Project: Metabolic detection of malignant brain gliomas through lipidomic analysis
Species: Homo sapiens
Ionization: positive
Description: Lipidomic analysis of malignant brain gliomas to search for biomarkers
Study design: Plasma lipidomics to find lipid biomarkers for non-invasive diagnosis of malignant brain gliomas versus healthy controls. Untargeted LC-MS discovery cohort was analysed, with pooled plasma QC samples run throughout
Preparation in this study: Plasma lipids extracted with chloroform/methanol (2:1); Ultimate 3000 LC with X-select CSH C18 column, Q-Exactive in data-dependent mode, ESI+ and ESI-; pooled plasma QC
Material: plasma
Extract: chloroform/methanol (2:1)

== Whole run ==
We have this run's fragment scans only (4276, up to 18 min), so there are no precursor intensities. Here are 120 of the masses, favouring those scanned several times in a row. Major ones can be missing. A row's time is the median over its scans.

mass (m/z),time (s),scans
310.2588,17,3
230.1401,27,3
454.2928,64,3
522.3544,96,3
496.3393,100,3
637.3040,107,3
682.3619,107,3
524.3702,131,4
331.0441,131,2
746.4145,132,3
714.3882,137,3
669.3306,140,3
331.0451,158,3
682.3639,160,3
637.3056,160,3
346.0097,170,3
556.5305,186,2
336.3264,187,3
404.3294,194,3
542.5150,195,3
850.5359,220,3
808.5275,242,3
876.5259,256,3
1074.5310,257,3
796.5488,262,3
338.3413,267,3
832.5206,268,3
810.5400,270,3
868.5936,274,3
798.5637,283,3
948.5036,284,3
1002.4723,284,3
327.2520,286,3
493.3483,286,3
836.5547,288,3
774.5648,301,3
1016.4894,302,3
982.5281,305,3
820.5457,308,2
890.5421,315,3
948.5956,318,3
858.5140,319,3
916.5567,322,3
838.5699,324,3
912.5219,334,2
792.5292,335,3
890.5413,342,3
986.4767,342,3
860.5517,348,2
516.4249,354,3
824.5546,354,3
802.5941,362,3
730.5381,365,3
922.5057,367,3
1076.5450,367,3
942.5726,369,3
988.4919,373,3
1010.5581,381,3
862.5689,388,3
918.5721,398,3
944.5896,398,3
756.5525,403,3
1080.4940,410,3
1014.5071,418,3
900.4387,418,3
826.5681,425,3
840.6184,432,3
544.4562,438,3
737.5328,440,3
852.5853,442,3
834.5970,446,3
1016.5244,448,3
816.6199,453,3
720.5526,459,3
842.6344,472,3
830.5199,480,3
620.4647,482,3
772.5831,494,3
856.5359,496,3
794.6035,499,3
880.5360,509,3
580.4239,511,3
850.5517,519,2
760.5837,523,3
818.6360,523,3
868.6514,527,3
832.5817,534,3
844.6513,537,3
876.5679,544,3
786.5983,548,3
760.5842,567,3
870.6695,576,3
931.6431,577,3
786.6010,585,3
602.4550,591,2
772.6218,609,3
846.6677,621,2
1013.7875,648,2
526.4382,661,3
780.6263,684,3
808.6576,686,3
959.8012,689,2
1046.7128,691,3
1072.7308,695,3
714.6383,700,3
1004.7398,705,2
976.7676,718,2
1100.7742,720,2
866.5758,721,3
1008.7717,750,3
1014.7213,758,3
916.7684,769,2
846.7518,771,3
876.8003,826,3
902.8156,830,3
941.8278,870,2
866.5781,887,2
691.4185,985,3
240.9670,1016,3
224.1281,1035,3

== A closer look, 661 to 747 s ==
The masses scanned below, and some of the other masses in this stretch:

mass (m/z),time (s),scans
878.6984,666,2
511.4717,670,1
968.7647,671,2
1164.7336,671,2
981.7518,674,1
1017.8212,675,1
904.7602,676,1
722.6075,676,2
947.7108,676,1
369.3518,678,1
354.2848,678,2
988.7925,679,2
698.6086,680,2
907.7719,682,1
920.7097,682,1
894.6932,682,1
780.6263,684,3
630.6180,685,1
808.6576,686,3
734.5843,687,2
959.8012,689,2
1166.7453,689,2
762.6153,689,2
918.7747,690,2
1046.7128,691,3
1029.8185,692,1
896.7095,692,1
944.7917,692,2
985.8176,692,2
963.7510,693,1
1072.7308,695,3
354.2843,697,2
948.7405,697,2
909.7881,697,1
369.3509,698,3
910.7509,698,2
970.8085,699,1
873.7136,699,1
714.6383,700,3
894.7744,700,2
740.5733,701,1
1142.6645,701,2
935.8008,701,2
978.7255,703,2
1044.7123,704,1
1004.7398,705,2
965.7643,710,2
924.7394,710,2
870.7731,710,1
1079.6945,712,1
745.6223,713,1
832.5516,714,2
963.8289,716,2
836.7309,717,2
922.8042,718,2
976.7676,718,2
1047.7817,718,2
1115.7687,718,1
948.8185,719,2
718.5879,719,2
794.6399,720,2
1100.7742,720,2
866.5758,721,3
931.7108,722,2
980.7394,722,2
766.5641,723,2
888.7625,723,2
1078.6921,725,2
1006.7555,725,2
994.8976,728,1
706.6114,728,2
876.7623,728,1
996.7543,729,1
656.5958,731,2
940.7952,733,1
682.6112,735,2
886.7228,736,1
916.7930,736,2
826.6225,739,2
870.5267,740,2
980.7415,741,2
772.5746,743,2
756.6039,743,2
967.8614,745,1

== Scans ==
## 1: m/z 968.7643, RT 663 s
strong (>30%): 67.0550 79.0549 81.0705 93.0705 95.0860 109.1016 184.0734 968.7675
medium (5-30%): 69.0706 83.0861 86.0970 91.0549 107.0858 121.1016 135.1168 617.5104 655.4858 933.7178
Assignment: By mass alone: 135.1168 C10H15+, 121.1016 C9H13+, 109.1016 C8H13+, 107.0858 C8H11+, 95.0860 C7H11+, 93.0705 C7H9+, 91.0549 C7H7+, 86.0970 C5H12N+, 83.0861 C6H11+, 81.0705 C6H9+, 79.0549 C6H7+, 69.0706 C5H9+, 67.0550 C5H7+. Often a marker: 91.0549 (benzyl or tropylium); isomers are possible. Formula: undetermined. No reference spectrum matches.

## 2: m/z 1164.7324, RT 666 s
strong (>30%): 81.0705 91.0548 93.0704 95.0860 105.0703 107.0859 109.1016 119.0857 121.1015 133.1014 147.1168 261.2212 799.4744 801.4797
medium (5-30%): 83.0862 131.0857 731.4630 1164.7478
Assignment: By mass alone: 147.1168 C11H15+, 133.1014 C10H13+, 131.0857 C10H11+, 121.1015 C9H13+, 119.0857 C9H11+, 109.1016 C8H13+, 107.0859 C8H11+, 105.0703 C8H9+, 95.0860 C7H11+, 93.0704 C7H9+, 91.0548 C7H7+, 83.0862 C6H11+, 81.0705 C6H9+. Often a marker: 91.0548 (benzyl or tropylium); isomers are possible. Formula: undetermined. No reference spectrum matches.

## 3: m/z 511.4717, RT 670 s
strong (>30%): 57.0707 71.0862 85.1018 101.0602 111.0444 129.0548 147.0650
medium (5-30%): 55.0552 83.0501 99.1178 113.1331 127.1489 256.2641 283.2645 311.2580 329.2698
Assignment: The ion is C32H63O4+.
Assigned peaks:
- 55.0552 C4H7+
- 57.0707 C4H9+
- 71.0862 C5H11+
- 83.0501 C5H7O+
- 85.1018 C6H13+
- 99.1178 C7H15+
- 101.0602 C5H9O2+
- 111.0444 C6H7O2+
- 113.1331 C8H17+
- 127.1489 C9H19+
- 129.0548 C6H9O3+
- 147.0650 C6H11O4+
- 283.2645 C18H35O2+
- 311.2580 C19H35O3+
- 329.2698 C19H37O4+

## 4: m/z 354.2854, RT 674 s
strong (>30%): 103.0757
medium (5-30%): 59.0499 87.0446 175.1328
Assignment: C17H40NO6+; most likely C17H36O6 as [M+NH4]+. No structure assigned. Likely class: Organooxygen compounds.
Assigned peaks:
- 59.0499 C3H7O+
- 87.0446 C4H7O2+
- 103.0757 C5H11O2+
- 175.1328 C9H19O3+
Candidates for C17H36O6 [M+NH4]+, with the chance of each:
- CCCCOCCOCCOCOCCOCCOCCCC: 0.42
- none of these: 0.58

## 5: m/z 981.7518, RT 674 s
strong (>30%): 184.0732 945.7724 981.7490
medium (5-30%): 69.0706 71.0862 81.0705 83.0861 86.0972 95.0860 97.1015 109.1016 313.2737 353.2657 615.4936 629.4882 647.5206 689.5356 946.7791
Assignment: By mass alone: 109.1016 C8H13+, 97.1015 C7H13+, 95.0860 C7H11+, 86.0972 C5H12N+, 83.0861 C6H11+, 81.0705 C6H9+, 71.0862 C5H11+, 69.0706 C5H9+. Formula: undetermined. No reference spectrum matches.

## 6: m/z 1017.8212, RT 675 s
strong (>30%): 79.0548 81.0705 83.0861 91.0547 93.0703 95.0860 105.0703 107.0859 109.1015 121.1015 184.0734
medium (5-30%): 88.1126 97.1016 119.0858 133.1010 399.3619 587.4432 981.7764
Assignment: By mass alone: 133.1010 C10H13+, 121.1015 C9H13+, 119.0858 C9H11+, 109.1015 C8H13+, 107.0859 C8H11+, 105.0703 C8H9+, 97.1016 C7H13+, 95.0860 C7H11+, 93.0703 C7H9+, 91.0547 C7H7+, 88.1126 C5H14N+, 83.0861 C6H11+, 81.0705 C6H9+, 79.0548 C6H7+. Often a marker: 91.0547 (benzyl or tropylium); isomers are possible. Formula: undetermined. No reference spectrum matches.

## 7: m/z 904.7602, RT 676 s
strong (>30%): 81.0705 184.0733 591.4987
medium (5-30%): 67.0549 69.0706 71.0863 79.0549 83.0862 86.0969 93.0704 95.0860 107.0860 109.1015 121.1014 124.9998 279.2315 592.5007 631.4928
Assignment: By mass alone: 121.1014 C9H13+, 109.1015 C8H13+, 107.0860 C8H11+, 95.0860 C7H11+, 93.0704 C7H9+, 86.0969 C5H12N+, 83.0862 C6H11+, 81.0705 C6H9+, 79.0549 C6H7+, 71.0863 C5H11+, 69.0706 C5H9+, 67.0549 C5H7+. Formula: undetermined. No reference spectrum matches.

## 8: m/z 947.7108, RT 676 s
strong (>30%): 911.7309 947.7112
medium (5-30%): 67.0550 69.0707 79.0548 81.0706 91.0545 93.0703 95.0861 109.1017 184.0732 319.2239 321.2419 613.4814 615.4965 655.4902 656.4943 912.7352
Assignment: By mass alone: 109.1017 C8H13+, 95.0861 C7H11+, 93.0703 C7H9+, 91.0545 C7H7+, 81.0706 C6H9+, 79.0548 C6H7+, 69.0707 C5H9+, 67.0550 C5H7+. Often a marker: 91.0545 (benzyl or tropylium); isomers are possible. Formula: undetermined. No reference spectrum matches.

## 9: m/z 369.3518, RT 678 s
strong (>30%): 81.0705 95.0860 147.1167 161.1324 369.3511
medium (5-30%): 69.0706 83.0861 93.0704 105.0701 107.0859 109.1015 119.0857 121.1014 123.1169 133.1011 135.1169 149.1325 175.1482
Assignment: The ion is C27H45+. Likely class: Steroids and steroid derivatives.
Assigned peaks:
- 69.0706 C5H9+
- 81.0705 C6H9+
- 83.0861 C6H11+
- 93.0704 C7H9+
- 95.0860 C7H11+
- 105.0701 C8H9+
- 107.0859 C8H11+
- 109.1015 C8H13+
- 119.0857 C9H11+
- 121.1014 C9H13+
- 123.1169 C9H15+
- 133.1011 C10H13+
- 135.1169 C10H15+
- 147.1167 C11H15+
- 149.1325 C11H17+
- 161.1324 C12H17+
- 175.1482 C13H19+
- 369.3511 C27H45+ precursor

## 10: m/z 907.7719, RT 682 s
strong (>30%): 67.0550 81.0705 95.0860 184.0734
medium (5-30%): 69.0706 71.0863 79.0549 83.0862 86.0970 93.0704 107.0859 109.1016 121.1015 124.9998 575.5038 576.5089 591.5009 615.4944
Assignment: By mass alone: 121.1015 C9H13+, 109.1016 C8H13+, 107.0859 C8H11+, 95.0860 C7H11+, 93.0704 C7H9+, 86.0970 C5H12N+, 83.0862 C6H11+, 81.0705 C6H9+, 79.0549 C6H7+, 71.0863 C5H11+, 69.0706 C5H9+, 67.0550 C5H7+. Formula: undetermined. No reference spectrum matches.

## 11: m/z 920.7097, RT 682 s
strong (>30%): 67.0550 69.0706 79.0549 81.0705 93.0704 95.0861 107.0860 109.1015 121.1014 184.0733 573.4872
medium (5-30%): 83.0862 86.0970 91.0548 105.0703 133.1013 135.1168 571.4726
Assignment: Lipid: PC 46:5 (C54H98NO8P, [M+H]+). Sum composition; the individual chains are not resolved.
Assigned peaks:
- 67.0550 C5H7+
- 69.0706 C5H9+
- 79.0549 C6H7+
- 81.0705 C6H9+
- 83.0862 C6H11+
- 86.0970 C5H12N+
- 91.0548 C7H7+
- 93.0704 C7H9+
- 95.0861 C7H11+
- 105.0703 C8H9+
- 107.0860 C8H11+
- 109.1015 C8H13+
- 121.1014 C9H13+
- 133.1013 C10H13+
- 135.1168 C10H15+
- 571.4726 C37H63O4+
- 573.4872 C37H65O4+

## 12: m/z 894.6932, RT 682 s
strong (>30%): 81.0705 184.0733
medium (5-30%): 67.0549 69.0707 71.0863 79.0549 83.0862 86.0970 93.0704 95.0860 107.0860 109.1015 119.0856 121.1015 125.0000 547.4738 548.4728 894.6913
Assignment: PC 44:4, C52H96NO8P, [M+H]+; phosphatidylcholine by its class-specific fragments.
Assigned peaks:
- 67.0549 C5H7+
- 69.0707 C5H9+
- 71.0863 C5H11+
- 79.0549 C6H7+
- 81.0705 C6H9+
- 83.0862 C6H11+
- 86.0970 C5H12N+
- 93.0704 C7H9+
- 95.0860 C7H11+
- 107.0860 C8H11+
- 109.1015 C8H13+
- 119.0856 C9H11+
- 121.1015 C9H13+
- 125.0000 C2H6O4P+
- 547.4738 C35H63O4+
- 894.6913 C52H97NO8P+ precursor

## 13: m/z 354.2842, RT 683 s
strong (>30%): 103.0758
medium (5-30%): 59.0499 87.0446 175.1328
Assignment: C17H40NO6+; most likely C17H36O6 as [M+NH4]+. No structure assigned. Likely class: Organooxygen compounds.
Assigned peaks:
- 59.0499 C3H7O+
- 87.0446 C4H7O2+
- 103.0758 C5H11O2+
- 175.1328 C9H19O3+
Candidates for C17H36O6 [M+NH4]+, with the chance of each:
- CCCCOCCOCCOCOCCOCCOCCCC: 0.42
- none of these: 0.58

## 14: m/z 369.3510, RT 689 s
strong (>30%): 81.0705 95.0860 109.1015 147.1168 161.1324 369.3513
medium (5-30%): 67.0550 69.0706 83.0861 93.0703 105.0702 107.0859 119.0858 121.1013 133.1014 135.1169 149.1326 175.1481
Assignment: The ion is C27H45+. Likely class: Steroids and steroid derivatives. May be an in-source fragment.
Assigned peaks:
- 67.0550 C5H7+
- 69.0706 C5H9+
- 81.0705 C6H9+
- 83.0861 C6H11+
- 93.0703 C7H9+
- 95.0860 C7H11+
- 105.0702 C8H9+
- 107.0859 C8H11+
- 109.1015 C8H13+
- 119.0858 C9H11+
- 121.1013 C9H13+
- 133.1014 C10H13+
- 135.1169 C10H15+
- 147.1168 C11H15+
- 149.1326 C11H17+
- 161.1324 C12H17+
- 175.1481 C13H19+
- 369.3513 C27H45+ precursor

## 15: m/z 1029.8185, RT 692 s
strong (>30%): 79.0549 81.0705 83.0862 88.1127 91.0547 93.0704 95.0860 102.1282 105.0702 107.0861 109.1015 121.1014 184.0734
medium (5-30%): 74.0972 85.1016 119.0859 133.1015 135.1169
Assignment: By mass alone: 135.1169 C10H15+, 133.1015 C10H13+, 121.1014 C9H13+, 119.0859 C9H11+, 109.1015 C8H13+, 107.0861 C8H11+, 105.0702 C8H9+, 102.1282 C6H16N+, 95.0860 C7H11+, 93.0704 C7H9+, 91.0547 C7H7+, 88.1127 C5H14N+, 85.1016 C6H13+, 83.0862 C6H11+, 81.0705 C6H9+, 79.0549 C6H7+, 74.0972 C4H12N+. Often a marker: 91.0547 (benzyl or tropylium); isomers are possible. Formula: undetermined. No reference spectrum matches.

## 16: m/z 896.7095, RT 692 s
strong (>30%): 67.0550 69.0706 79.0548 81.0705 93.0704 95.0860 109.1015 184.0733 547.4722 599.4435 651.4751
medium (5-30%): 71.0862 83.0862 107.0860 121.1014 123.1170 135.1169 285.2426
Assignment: [M+H]+ of PC 44:3, C52H98NO8P (rule-based lipid annotation).
Assigned peaks:
- 67.0550 C5H7+
- 69.0706 C5H9+
- 71.0862 C5H11+
- 79.0548 C6H7+
- 81.0705 C6H9+
- 83.0862 C6H11+
- 93.0704 C7H9+
- 95.0860 C7H11+
- 107.0860 C8H11+
- 109.1015 C8H13+
- 121.1014 C9H13+
- 123.1170 C9H15+
- 135.1169 C10H15+
- 285.2426 C17H33O3+
- 547.4722 C35H63O4+
- 599.4435 C34H64O6P+
- 651.4751 C38H68O6P+

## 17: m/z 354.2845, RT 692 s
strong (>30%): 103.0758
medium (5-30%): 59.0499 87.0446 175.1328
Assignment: C17H40NO6+; most likely C17H36O6 as [M+NH4]+. No structure assigned. Likely class: Organooxygen compounds.
Assigned peaks:
- 59.0499 C3H7O+
- 87.0446 C4H7O2+
- 103.0758 C5H11O2+
- 175.1328 C9H19O3+
Candidates for C17H36O6 [M+NH4]+, with the chance of each:
- CCCCOCCOCCOCOCCOCCOCCCC: 0.42
- none of these: 0.58

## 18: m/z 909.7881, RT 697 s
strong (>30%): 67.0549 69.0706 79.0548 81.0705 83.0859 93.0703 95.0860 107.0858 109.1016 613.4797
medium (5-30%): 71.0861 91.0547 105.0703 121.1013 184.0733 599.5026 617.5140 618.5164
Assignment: Tentative composition C54H105N2O8+. This ion alone may not settle the call.
Assigned peaks:
- 67.0549 C5H7+
- 69.0706 C5H9+
- 71.0861 C5H11+
- 79.0548 C6H7+
- 81.0705 C6H9+
- 83.0859 C6H11+
- 91.0547 C7H7+
- 93.0703 C7H9+
- 95.0860 C7H11+
- 105.0703 C8H9+
- 107.0858 C8H11+
- 109.1016 C8H13+
- 121.1013 C9H13+
- 599.5026 C34H67N2O6+
- 613.4797 C34H65N2O7+
- 617.5140 C34H69N2O7+

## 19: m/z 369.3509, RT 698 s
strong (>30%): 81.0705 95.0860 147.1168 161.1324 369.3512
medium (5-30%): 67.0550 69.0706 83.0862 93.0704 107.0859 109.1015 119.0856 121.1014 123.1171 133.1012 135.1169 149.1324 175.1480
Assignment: The ion is C27H45+. Likely class: Steroids and steroid derivatives. May be an in-source fragment.
Assigned peaks:
- 67.0550 C5H7+
- 69.0706 C5H9+
- 81.0705 C6H9+
- 83.0862 C6H11+
- 93.0704 C7H9+
- 95.0860 C7H11+
- 107.0859 C8H11+
- 109.1015 C8H13+
- 119.0856 C9H11+
- 121.1014 C9H13+
- 123.1171 C9H15+
- 133.1012 C10H13+
- 135.1169 C10H15+
- 147.1168 C11H15+
- 149.1324 C11H17+
- 161.1324 C12H17+
- 175.1480 C13H19+
- 369.3512 C27H45+ precursor

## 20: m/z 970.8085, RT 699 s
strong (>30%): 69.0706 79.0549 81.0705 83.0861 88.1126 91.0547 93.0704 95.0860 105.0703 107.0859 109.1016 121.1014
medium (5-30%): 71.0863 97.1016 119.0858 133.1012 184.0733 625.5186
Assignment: By mass alone: 133.1012 C10H13+, 121.1014 C9H13+, 119.0858 C9H11+, 109.1016 C8H13+, 107.0859 C8H11+, 105.0703 C8H9+, 97.1016 C7H13+, 95.0860 C7H11+, 93.0704 C7H9+, 91.0547 C7H7+, 88.1126 C5H14N+, 83.0861 C6H11+, 81.0705 C6H9+, 79.0549 C6H7+, 71.0863 C5H11+, 69.0706 C5H9+. Often a marker: 91.0547 (benzyl or tropylium); isomers are possible. Formula: undetermined. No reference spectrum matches.

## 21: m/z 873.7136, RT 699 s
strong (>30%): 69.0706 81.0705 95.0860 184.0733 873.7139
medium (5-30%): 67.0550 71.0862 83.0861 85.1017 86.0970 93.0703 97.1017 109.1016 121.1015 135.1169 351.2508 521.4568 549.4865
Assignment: By mass alone: 135.1169 C10H15+, 121.1015 C9H13+, 109.1016 C8H13+, 97.1017 C7H13+, 95.0860 C7H11+, 93.0703 C7H9+, 86.0970 C5H12N+, 85.1017 C6H13+, 83.0861 C6H11+, 81.0705 C6H9+, 71.0862 C5H11+, 69.0706 C5H9+, 67.0550 C5H7+. Formula: undetermined. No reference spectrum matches.

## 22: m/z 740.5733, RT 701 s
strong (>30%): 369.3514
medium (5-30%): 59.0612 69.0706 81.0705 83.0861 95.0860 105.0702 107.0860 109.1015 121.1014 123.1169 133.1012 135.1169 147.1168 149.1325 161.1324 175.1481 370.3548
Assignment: By mass alone: 161.1324 C12H17+, 149.1325 C11H17+, 147.1168 C11H15+, 135.1169 C10H15+, 133.1012 C10H13+, 123.1169 C9H15+, 121.1014 C9H13+, 109.1015 C8H13+, 107.0860 C8H11+, 105.0702 C8H9+, 95.0860 C7H11+, 83.0861 C6H11+, 81.0705 C6H9+, 69.0706 C5H9+, 59.0612 C2H7N2+. Formula: undetermined. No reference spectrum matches.

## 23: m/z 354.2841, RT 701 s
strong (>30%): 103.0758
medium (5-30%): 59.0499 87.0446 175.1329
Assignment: C17H40NO6+; most likely C17H36O6 as [M+NH4]+. No structure assigned. Likely class: Organooxygen compounds.
Assigned peaks:
- 59.0499 C3H7O+
- 87.0446 C4H7O2+
- 103.0758 C5H11O2+
- 175.1329 C9H19O3+
Candidates for C17H36O6 [M+NH4]+, with the chance of each:
- CCCCOCCOCCOCOCCOCCOCCCC: 0.42
- none of these: 0.58

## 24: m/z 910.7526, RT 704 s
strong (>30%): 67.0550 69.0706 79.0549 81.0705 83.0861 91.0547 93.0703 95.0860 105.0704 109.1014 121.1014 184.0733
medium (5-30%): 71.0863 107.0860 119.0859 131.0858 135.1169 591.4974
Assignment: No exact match. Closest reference: TG 52:7 ([M+NH4]+ 866.7232), shifted by +44.0262 (+C2H4O). (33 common, 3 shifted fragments) So [M+NH4]+ of C57H96O7. The scaffold is a hypothesis.
Assigned peaks:
- 67.0550 C5H7+
- 69.0706 C5H9+
- 71.0863 C5H11+
- 79.0549 C6H7+
- 81.0705 C6H9+
- 83.0861 C6H11+
- 91.0547 C7H7+
- 93.0703 C7H9+
- 95.0860 C7H11+
- 105.0704 C8H9+
- 107.0860 C8H11+
- 109.1014 C8H13+
- 119.0859 C9H11+
- 121.1014 C9H13+
- 131.0858 C10H11+
- 135.1169 C10H15+
- 591.4974 C37H67O5+

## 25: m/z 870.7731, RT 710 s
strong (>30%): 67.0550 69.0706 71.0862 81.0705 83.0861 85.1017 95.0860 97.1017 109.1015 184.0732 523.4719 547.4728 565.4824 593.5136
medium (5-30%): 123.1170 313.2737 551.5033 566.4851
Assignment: By mass alone: 123.1170 C9H15+, 109.1015 C8H13+, 97.1017 C7H13+, 95.0860 C7H11+, 85.1017 C6H13+, 83.0861 C6H11+, 81.0705 C6H9+, 71.0862 C5H11+, 69.0706 C5H9+, 67.0550 C5H7+. Formula: undetermined. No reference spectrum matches.

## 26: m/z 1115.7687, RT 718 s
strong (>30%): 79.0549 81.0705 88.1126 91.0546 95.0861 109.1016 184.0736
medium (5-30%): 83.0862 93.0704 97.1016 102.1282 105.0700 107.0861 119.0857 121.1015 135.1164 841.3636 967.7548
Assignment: By mass alone: 121.1015 C9H13+, 119.0857 C9H11+, 109.1016 C8H13+, 107.0861 C8H11+, 105.0700 C8H9+, 102.1282 C6H16N+, 97.1016 C7H13+, 95.0861 C7H11+, 93.0704 C7H9+, 91.0546 C7H7+, 88.1126 C5H14N+, 83.0862 C6H11+, 81.0705 C6H9+, 79.0549 C6H7+. Often a marker: 91.0546 (benzyl or tropylium); isomers are possible. Formula: undetermined. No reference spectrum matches.

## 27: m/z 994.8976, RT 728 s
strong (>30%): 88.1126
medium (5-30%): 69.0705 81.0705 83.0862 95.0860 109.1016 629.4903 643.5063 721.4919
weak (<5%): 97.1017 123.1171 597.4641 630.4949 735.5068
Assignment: By mass alone: 109.1016 C8H13+, 95.0860 C7H11+, 88.1126 C5H14N+, 83.0862 C6H11+, 81.0705 C6H9+, 69.0705 C5H9+. Formula: undetermined. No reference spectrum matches.

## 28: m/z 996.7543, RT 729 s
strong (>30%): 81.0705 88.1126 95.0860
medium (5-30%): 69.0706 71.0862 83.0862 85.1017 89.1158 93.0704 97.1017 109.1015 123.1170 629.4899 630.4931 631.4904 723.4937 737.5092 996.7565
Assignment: By mass alone: 123.1170 C9H15+, 109.1015 C8H13+, 97.1017 C7H13+, 95.0860 C7H11+, 93.0704 C7H9+, 88.1126 C5H14N+, 85.1017 C6H13+, 83.0862 C6H11+, 81.0705 C6H9+, 71.0862 C5H11+, 69.0706 C5H9+. Formula: undetermined. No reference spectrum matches.

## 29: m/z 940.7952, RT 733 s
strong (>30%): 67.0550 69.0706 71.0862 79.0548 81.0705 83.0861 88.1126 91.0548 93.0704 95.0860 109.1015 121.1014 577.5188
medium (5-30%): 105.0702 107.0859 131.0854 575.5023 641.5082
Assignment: Tentative composition C57H107NNaO7+. This ion alone may not settle the call.
Assigned peaks:
- 67.0550 C5H7+
- 69.0706 C5H9+
- 71.0862 C5H11+
- 79.0548 C6H7+
- 81.0705 C6H9+
- 83.0861 C6H11+
- 88.1126 C5H14N+
- 91.0548 C7H7+
- 93.0704 C7H9+
- 95.0860 C7H11+
- 105.0702 C8H9+
- 107.0859 C8H11+
- 109.1015 C8H13+
- 121.1014 C9H13+
- 131.0854 C10H11+

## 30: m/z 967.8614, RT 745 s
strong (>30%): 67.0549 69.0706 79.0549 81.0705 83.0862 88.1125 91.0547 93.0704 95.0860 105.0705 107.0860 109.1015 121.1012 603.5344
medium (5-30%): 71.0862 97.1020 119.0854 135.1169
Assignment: By mass alone: 135.1169 C10H15+, 121.1012 C9H13+, 119.0854 C9H11+, 109.1015 C8H13+, 107.0860 C8H11+, 105.0705 C8H9+, 97.1020 C7H13+, 95.0860 C7H11+, 93.0704 C7H9+, 91.0547 C7H7+, 88.1125 C5H14N+, 83.0862 C6H11+, 81.0705 C6H9+, 79.0549 C6H7+, 71.0862 C5H11+, 69.0706 C5H9+, 67.0549 C5H7+. Often a marker: 91.0547 (benzyl or tropylium); isomers are possible. Formula: undetermined. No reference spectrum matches.

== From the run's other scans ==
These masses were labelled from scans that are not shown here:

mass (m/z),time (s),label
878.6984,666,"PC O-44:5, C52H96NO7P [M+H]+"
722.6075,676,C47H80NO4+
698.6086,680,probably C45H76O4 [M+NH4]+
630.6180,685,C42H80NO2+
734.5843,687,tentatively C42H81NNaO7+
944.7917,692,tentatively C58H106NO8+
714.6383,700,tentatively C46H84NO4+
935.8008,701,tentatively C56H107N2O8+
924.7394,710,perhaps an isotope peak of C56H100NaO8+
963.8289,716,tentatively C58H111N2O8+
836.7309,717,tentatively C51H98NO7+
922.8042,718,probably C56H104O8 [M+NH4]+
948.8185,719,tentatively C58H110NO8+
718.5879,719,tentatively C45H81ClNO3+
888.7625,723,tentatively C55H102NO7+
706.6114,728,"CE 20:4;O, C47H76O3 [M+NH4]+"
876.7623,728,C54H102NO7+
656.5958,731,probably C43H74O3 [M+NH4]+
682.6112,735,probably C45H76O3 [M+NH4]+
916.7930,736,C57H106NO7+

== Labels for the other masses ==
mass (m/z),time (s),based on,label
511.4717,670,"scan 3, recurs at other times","C32H63O4+ (perhaps background, or a peak's tail)"
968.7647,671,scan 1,unknown
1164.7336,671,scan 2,unknown
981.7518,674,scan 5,unknown
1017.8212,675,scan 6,unknown
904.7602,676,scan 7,unknown
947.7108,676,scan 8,unknown
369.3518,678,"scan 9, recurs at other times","C27H45+ (perhaps background, or a peak's tail)"
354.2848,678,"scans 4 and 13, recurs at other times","probably C17H36O6 [M+NH4]+ (perhaps background, or a peak's tail)"
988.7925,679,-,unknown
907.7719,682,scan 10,unknown
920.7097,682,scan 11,"PC 46:5, C54H98NO8P [M+H]+"
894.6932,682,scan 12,"PC 44:4, C52H96NO8P [M+H]+"
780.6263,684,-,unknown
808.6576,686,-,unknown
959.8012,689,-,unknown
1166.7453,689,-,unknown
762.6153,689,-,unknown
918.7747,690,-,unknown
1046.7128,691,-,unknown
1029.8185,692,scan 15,unknown
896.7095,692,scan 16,"PC 44:3, C52H98NO8P [M+H]+"
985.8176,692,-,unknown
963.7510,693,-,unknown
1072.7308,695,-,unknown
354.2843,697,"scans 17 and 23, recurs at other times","probably C17H36O6 [M+NH4]+ (perhaps background, or a peak's tail)"
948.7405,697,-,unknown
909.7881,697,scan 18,tentatively C54H105N2O8+
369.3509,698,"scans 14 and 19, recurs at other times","C27H45+ (perhaps background, or a peak's tail)"
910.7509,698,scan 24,probably C57H96O7 [M+NH4]+
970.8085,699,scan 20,unknown
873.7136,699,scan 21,unknown
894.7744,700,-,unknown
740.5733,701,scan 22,unknown
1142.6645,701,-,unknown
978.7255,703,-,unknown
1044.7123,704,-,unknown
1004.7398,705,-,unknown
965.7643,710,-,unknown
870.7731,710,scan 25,unknown
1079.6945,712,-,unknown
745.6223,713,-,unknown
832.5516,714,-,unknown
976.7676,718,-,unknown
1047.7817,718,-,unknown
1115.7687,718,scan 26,unknown
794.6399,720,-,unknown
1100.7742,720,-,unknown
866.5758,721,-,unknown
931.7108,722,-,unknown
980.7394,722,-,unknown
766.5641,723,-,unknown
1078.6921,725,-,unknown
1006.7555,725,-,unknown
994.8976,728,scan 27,unknown
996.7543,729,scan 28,unknown
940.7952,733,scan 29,tentatively C57H107NNaO7+
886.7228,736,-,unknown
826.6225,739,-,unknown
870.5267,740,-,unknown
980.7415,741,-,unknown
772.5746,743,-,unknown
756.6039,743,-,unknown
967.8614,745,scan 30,unknown